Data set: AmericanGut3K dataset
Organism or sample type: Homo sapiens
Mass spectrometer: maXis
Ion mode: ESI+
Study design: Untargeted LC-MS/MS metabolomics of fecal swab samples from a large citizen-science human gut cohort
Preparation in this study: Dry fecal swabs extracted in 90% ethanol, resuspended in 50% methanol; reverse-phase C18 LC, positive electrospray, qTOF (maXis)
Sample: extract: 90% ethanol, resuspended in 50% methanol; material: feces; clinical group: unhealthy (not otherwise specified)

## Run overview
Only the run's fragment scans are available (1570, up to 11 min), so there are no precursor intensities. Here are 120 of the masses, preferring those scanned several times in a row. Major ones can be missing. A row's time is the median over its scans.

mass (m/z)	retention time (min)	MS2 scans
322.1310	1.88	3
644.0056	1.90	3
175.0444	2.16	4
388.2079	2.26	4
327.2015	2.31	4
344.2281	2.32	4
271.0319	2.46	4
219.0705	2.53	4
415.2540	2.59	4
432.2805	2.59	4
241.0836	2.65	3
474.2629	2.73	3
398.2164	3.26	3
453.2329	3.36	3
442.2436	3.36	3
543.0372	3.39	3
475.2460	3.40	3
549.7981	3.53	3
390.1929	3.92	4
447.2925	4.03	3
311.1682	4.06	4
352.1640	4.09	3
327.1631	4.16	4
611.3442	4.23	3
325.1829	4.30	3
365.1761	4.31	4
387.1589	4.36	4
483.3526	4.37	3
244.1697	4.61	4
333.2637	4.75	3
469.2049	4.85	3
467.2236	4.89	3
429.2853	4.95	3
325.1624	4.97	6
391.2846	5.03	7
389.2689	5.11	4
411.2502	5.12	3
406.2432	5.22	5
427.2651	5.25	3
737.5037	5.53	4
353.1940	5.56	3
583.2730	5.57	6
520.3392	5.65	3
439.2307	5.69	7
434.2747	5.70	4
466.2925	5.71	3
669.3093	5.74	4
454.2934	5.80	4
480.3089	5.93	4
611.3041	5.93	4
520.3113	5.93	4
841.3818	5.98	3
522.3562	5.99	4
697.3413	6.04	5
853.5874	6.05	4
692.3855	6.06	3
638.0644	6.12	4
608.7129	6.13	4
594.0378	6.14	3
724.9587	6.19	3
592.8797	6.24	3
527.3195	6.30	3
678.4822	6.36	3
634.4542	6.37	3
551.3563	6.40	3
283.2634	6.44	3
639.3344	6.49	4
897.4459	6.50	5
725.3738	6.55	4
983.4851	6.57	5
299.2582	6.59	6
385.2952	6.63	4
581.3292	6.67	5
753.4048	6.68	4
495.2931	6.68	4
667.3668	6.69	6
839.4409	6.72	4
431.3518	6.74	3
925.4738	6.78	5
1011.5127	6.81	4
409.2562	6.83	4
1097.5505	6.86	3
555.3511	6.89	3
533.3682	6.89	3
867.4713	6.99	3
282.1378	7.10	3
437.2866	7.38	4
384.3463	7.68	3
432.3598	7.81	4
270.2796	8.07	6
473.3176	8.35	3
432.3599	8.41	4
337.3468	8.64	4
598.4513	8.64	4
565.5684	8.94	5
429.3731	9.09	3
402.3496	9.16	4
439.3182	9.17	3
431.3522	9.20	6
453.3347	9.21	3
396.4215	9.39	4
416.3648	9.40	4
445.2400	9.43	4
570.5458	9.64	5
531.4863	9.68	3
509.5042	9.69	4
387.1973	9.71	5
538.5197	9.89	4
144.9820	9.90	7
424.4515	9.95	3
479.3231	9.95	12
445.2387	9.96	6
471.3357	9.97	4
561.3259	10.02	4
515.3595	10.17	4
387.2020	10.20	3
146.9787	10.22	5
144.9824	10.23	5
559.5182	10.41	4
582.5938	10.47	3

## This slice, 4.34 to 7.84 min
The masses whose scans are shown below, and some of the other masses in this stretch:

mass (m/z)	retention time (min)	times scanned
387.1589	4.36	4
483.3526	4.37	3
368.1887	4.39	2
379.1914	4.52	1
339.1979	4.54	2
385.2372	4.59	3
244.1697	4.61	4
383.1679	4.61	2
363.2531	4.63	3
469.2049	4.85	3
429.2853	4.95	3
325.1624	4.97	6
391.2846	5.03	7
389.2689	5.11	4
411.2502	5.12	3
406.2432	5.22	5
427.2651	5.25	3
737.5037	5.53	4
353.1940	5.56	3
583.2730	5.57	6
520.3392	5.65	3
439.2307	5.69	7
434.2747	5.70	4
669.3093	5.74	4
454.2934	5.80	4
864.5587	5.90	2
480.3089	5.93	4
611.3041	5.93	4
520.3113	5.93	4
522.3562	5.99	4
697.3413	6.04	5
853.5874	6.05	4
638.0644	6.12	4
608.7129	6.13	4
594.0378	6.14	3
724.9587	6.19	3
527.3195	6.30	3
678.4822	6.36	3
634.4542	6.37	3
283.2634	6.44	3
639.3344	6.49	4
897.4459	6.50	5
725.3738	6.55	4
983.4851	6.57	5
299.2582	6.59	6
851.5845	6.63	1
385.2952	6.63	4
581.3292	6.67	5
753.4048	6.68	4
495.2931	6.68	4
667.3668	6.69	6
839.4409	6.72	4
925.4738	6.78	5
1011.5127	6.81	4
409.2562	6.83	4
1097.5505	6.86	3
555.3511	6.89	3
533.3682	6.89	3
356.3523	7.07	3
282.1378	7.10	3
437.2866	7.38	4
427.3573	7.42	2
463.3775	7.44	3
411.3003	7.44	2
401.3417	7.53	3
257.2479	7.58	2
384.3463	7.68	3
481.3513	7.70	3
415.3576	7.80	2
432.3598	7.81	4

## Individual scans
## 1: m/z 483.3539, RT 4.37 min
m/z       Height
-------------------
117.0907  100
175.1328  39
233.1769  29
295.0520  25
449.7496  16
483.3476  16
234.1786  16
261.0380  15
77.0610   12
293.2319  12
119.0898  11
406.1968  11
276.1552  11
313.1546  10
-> [M+H]+ of C24H50O9; a weak lead is PPG (8), CC(O)COC(C)COC(C)COC(C)COC(C)COC(C)COC(C)COC(C)CO or something close to it.

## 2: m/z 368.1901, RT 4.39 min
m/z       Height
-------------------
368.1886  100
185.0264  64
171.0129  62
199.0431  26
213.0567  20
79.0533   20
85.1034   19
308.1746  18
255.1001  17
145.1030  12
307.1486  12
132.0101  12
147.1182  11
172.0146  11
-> The ion is C19H30NO4S+. A better scan would help confirm this.

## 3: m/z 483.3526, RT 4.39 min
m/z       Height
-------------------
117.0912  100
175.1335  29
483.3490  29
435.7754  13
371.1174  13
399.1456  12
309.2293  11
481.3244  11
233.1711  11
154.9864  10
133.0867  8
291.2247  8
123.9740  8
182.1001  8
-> Tentatively PPG (8), CC(O)COC(C)COC(C)COC(C)COC(C)COC(C)COC(C)COC(C)CO (C24H50O9, [M+H]+). (p = 0.54). Class: Organooxygen compounds.
Ranked candidates for C24H50O9 [M+H]+:
PPG (8), CC(O)COC(C)COC(C)COC(C)COC(C)COC(C)COC(C)COC(C)CO: 54%
none of these: 46%
Annotated peaks:
117.0912 = C6H13O2+
175.1335 = C9H19O3+
483.3490 = C24H51O9+ (precursor)

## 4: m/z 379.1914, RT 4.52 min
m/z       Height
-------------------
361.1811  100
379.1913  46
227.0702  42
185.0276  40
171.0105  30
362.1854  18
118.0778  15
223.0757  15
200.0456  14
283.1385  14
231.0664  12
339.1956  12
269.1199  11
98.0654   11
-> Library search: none. No formula scored well. Losses from the precursor: H2O to 361.1811.

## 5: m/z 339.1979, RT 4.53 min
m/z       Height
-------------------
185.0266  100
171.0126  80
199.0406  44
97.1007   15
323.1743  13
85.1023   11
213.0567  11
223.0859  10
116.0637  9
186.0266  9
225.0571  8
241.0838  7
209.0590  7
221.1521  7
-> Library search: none. No formula scored well. By mass alone: 97.1007 C7H13+.

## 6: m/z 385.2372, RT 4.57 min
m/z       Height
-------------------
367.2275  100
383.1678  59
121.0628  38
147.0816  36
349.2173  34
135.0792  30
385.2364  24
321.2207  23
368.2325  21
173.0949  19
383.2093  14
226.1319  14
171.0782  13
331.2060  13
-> The ion is C24H33O4+. A better scan would help confirm this.

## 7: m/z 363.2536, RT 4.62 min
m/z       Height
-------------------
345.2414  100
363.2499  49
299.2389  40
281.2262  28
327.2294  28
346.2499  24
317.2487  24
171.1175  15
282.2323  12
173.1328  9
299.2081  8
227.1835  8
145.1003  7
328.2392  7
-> The ion is C22H35O4+. A better scan would help confirm this. (p = 0.98).
Annotated peaks:
145.1003 = C11H13+
171.1175 = C13H15+ (loss of C9H20O4)
173.1328 = C13H17+ (loss of C9H18O4)
281.2262 = C21H29+
345.2414 = C22H33O3+ (loss of H2O)
346.2499 = C22H34O3+•
363.2499 = C22H35O4+ (precursor)

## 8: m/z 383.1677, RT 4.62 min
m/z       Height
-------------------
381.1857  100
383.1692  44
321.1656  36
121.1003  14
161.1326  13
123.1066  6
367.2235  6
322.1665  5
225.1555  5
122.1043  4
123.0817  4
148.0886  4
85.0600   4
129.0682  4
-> Ion formula probably C17H28NaO8+. A better scan would help confirm this.

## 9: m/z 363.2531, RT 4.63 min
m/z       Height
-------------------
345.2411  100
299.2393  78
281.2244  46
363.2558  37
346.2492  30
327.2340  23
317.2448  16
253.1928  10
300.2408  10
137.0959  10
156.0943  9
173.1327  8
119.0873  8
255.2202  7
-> The ion is C22H35O4+. A better scan would help confirm this.

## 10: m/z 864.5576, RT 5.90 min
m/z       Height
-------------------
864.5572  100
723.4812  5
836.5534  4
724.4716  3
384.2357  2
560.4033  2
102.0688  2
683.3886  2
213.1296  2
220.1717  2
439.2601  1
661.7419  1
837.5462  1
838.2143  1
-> Likely formula C45H75N7O8 ([M+Na]+, ion C45H75N7NaO8+). (p = 0.89). Class: Carboxylic acids and derivatives. Another ion of the same compound would help confirm this.
Annotated peaks:
683.3886 = C36H53N5O8+•
724.4716 = C37H63N7NaO6+ (loss of C8H12O2)
837.5462 = C44H74N6NaO8+ (loss of HCN)
864.5572 = C45H75N7NaO8+ (precursor)

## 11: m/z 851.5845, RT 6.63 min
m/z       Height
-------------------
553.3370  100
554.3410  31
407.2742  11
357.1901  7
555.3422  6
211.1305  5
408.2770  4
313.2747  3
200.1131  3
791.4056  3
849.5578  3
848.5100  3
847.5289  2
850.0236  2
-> Ion formula probably C43H83N2O14+. Another ion of the same compound would help confirm this.

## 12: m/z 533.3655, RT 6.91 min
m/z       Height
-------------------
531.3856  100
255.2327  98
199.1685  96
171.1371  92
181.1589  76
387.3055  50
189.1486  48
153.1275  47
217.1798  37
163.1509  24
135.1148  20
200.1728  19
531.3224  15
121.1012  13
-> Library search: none. No formula scored well. Losses from the precursor: C6H10O4 to 387.3055. By mass alone: 153.1275 C10H17O+, 121.1012 C9H13+.

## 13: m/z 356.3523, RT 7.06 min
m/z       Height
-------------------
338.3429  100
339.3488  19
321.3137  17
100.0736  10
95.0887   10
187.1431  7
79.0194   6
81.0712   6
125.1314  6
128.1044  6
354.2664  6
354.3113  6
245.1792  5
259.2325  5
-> The ion is C22H46NO2+.

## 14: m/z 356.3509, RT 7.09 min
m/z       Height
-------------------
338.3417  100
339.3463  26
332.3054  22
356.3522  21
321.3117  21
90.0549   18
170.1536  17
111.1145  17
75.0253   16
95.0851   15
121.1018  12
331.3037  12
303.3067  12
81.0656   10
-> Likely formula C22H45NO2 ([M+H]+, ion C22H46NO2+). A better scan would help confirm this. (p = 0.76).
Annotated peaks:
90.0549 = C3H8NO2+
95.0851 = C7H11+
121.1018 = C9H13+
170.1536 = C10H20NO+ (loss of C12H26O)
338.3417 = C22H44NO+ (loss of H2O)
356.3522 = C22H46NO2+ (precursor)

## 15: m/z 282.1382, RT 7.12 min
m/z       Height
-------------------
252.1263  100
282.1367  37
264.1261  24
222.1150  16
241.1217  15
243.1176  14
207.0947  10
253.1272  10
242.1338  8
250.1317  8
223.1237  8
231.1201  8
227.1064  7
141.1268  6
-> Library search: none. No formula scored well. Losses from the precursor: H2O to 264.1261, CH2O to 252.1263. By mass alone: 141.1268 C9H17O+.

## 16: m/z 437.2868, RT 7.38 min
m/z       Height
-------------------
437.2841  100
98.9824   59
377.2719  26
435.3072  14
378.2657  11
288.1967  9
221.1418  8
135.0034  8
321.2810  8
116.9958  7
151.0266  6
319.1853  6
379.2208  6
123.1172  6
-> Ion formula probably C23H42NaO6+. A better scan would help confirm this.

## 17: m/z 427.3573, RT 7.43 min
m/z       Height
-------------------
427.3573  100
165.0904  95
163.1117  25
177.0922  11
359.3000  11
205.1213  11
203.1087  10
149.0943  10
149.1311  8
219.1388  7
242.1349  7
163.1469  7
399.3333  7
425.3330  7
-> Likely formula C29H46O2 ([M+H]+, ion C29H47O2+). (p = 0.89). Class: Prenol lipids.
Ranked candidates for C29H46O2 [M+H]+:
CC(C)=CCCC(C)=CCCC(C)CCCC1(C)CCc2c(C)c(O)c(C)c(C)c2O1: 21%
Cc1c(C)c2c(c(C)c1O)CCC(C)(CCCC(C)CC=CC(C)C=CCC(C)C)O2: 11%
C=CC(C(C)CCC=C(C)CCCC(C)C)C1(C)CCc2c(C)c(O)c(C)c(C)c2O1: 6%
none of these: 62%
Annotated peaks:
163.1117 = C11H15O+
163.1469 = C12H19+
165.0904 = C10H13O2+
205.1213 = C13H17O2+
427.3573 = C29H47O2+ (precursor)

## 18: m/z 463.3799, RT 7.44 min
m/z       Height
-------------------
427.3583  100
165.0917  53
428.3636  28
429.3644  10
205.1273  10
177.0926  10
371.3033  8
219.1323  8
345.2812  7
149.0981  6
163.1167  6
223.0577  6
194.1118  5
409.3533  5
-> The ion is C29H51O4+. A better scan would help confirm this.

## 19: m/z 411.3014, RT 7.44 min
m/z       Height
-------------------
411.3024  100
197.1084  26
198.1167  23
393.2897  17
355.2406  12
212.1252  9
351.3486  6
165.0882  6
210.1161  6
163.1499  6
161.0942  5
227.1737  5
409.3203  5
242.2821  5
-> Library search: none. Tentative formulas, best first: C24H44O3P+ 0.11. Losses from the precursor: H2O to 393.2897.

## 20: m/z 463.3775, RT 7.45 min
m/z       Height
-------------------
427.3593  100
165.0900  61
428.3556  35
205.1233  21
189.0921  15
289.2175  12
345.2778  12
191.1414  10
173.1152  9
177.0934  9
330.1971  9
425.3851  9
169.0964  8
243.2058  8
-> The ion is C29H51O4+. A better scan would help confirm this.

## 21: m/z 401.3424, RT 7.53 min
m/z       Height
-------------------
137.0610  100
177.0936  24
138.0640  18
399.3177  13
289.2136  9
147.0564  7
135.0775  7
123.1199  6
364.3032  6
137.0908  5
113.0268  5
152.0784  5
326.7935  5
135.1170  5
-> The ion is C27H45O2+. A better scan would help confirm this.

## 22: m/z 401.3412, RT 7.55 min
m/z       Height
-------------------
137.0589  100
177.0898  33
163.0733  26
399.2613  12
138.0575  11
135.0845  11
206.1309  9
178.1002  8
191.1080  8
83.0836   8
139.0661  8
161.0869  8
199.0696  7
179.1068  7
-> Likely formula C27H44O2 ([M+H]+, ion C27H45O2+). A better scan would help confirm this. (p = 0.76).
Ranked candidates for C27H44O2 [M+H]+:
2,8-dimethyl-2-(4,8,12-trimethyltridecyl)chromen-6-ol, Cc1cc(O)cc2c1OC(C)(CCCC(C)CCCC(C)CCCC(C)C)C=C2: 11%
CC(=CCCC(C)CCCC1(C)CCc2cc(O)cc(C)c2O1)CCCC(C)C: 10%
CC(=CCCC1(C)CCc2cc(O)cc(C)c2O1)CCCC(C)CCCC(C)C: 7%
CC(C)=CCCC(C)CCCC(C)CCCC1(C)CCc2cc(O)cc(C)c2O1: 4%
none of these: 68%
Annotated peaks:
137.0589 = C8H9O2+
177.0898 = C11H13O2+
179.1068 = C11H15O2+

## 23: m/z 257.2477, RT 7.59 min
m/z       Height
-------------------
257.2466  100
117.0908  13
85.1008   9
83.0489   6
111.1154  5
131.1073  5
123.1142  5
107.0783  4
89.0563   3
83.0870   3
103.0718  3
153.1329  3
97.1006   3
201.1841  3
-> The ion is C16H33O2+.

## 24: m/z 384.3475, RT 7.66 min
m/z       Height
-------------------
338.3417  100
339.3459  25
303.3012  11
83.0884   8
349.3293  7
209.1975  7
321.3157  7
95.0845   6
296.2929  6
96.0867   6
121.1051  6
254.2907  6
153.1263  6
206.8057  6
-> Likely formula C23H45NO3 ([M+H]+, ion C23H46NO3+). (p = 0.81). Class: Carboxylic acids and derivatives.
Annotated peaks:
95.0845 = C7H11+
153.1263 = C10H17O+
321.3157 = C22H41O+ (loss of CH5NO2)
338.3417 = C22H44NO+ (loss of CH2O2)

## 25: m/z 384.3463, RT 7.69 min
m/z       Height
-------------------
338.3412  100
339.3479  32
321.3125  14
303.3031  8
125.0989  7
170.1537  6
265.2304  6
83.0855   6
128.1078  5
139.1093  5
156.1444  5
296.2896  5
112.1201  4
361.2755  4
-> Ion formula probably C23H46NO3+. (p = 0.59).
Annotated peaks:
83.0855 = C6H11+
170.1537 = C10H20NO+
303.3031 = C22H39+
338.3412 = C22H44NO+ (loss of CH2O2)

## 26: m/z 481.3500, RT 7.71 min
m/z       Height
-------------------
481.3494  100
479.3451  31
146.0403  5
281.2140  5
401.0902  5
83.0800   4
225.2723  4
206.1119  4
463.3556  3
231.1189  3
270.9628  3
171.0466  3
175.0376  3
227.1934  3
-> Ion formula probably C26H50NaO6+. Another ion of the same compound would help confirm this.

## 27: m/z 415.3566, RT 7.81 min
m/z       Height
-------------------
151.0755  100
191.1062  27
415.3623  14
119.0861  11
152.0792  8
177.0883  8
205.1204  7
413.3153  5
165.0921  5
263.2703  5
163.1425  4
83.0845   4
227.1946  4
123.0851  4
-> Ion formula probably C28H47O2+. A better scan would help confirm this. (p = 0.83).
Annotated peaks:
119.0861 = C9H11+
151.0755 = C9H11O2+
191.1062 = C12H15O2+

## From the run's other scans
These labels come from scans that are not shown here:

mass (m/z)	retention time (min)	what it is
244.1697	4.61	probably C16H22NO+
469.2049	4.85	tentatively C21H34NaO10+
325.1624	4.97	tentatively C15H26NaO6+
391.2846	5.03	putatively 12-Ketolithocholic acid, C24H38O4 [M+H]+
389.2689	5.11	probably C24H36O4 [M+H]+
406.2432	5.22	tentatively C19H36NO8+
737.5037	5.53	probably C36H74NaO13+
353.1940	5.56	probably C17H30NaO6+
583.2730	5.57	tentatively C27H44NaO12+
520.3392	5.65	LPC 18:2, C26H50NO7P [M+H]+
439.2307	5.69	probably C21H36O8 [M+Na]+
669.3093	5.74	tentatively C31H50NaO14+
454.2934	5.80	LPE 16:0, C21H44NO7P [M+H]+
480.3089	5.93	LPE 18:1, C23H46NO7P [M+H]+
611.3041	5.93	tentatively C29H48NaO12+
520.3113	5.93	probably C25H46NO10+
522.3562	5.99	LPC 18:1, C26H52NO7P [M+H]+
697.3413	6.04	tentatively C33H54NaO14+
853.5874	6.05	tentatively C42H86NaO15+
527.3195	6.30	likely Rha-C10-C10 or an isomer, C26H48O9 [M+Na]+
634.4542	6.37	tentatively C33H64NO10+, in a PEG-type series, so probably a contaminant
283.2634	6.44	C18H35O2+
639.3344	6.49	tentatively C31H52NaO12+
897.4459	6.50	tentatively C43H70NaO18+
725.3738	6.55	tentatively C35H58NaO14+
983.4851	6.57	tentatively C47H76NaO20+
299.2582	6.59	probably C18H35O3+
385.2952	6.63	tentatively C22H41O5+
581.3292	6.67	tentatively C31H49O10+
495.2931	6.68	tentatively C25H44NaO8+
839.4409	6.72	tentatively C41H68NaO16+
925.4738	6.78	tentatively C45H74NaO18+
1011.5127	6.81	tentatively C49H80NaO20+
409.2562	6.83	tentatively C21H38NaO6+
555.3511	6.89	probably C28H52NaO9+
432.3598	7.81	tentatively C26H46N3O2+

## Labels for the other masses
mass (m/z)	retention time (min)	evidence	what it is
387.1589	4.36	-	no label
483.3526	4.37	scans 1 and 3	tentatively PPG (8) or an isomer, C24H50O9 [M+H]+, usually a lab contaminant
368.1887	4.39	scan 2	probably C19H30NO4S+
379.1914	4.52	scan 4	no label
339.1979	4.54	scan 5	no label
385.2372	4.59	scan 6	probably C24H33O4+
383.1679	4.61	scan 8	tentatively C17H28NaO8+
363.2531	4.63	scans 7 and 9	probably C22H35O4+
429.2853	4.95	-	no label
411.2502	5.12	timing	probably [M+Na]+ of the molecule that gives 389.2689 (C24H36O4)
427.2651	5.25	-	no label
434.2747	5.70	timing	probably [M+NH4]+ of the molecule that gives 439.2307 (C21H36O8)
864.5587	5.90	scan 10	probably C45H75N7O8 [M+Na]+
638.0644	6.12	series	probably a PEG-type polymer or detergent, one of a series with steps of C2H4O
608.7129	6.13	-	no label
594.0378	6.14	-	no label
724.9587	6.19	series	probably a PEG-type polymer or detergent, one of a series with steps of C2H4O
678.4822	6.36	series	probably a PEG-type polymer or detergent, one of a series with steps of C2H4O
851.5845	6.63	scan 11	tentatively C43H83N2O14+
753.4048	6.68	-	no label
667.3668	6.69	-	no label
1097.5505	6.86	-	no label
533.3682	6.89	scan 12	no label
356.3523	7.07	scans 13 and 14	probably C22H45NO2 [M+H]+
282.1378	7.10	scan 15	no label
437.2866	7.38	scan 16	tentatively C23H42NaO6+
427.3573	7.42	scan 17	probably C29H46O2 [M+H]+
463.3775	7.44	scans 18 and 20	probably C29H51O4+
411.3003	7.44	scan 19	no label
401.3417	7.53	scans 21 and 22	probably C27H44O2 [M+H]+
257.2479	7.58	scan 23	probably C16H33O2+
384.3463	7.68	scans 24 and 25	probably C23H45NO3 [M+H]+
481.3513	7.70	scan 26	tentatively C26H50NaO6+
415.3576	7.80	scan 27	tentatively C28H47O2+

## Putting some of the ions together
- At 5.11 min, 2 masses probably come from one molecule, C24H36O4: 389.2689 [M+H]+ and 411.2502 [M+Na]+.
- At 5.69 min, 2 masses probably come from one molecule, C21H36O8: 439.2307 [M+Na]+ and 434.2747 [M+NH4]+.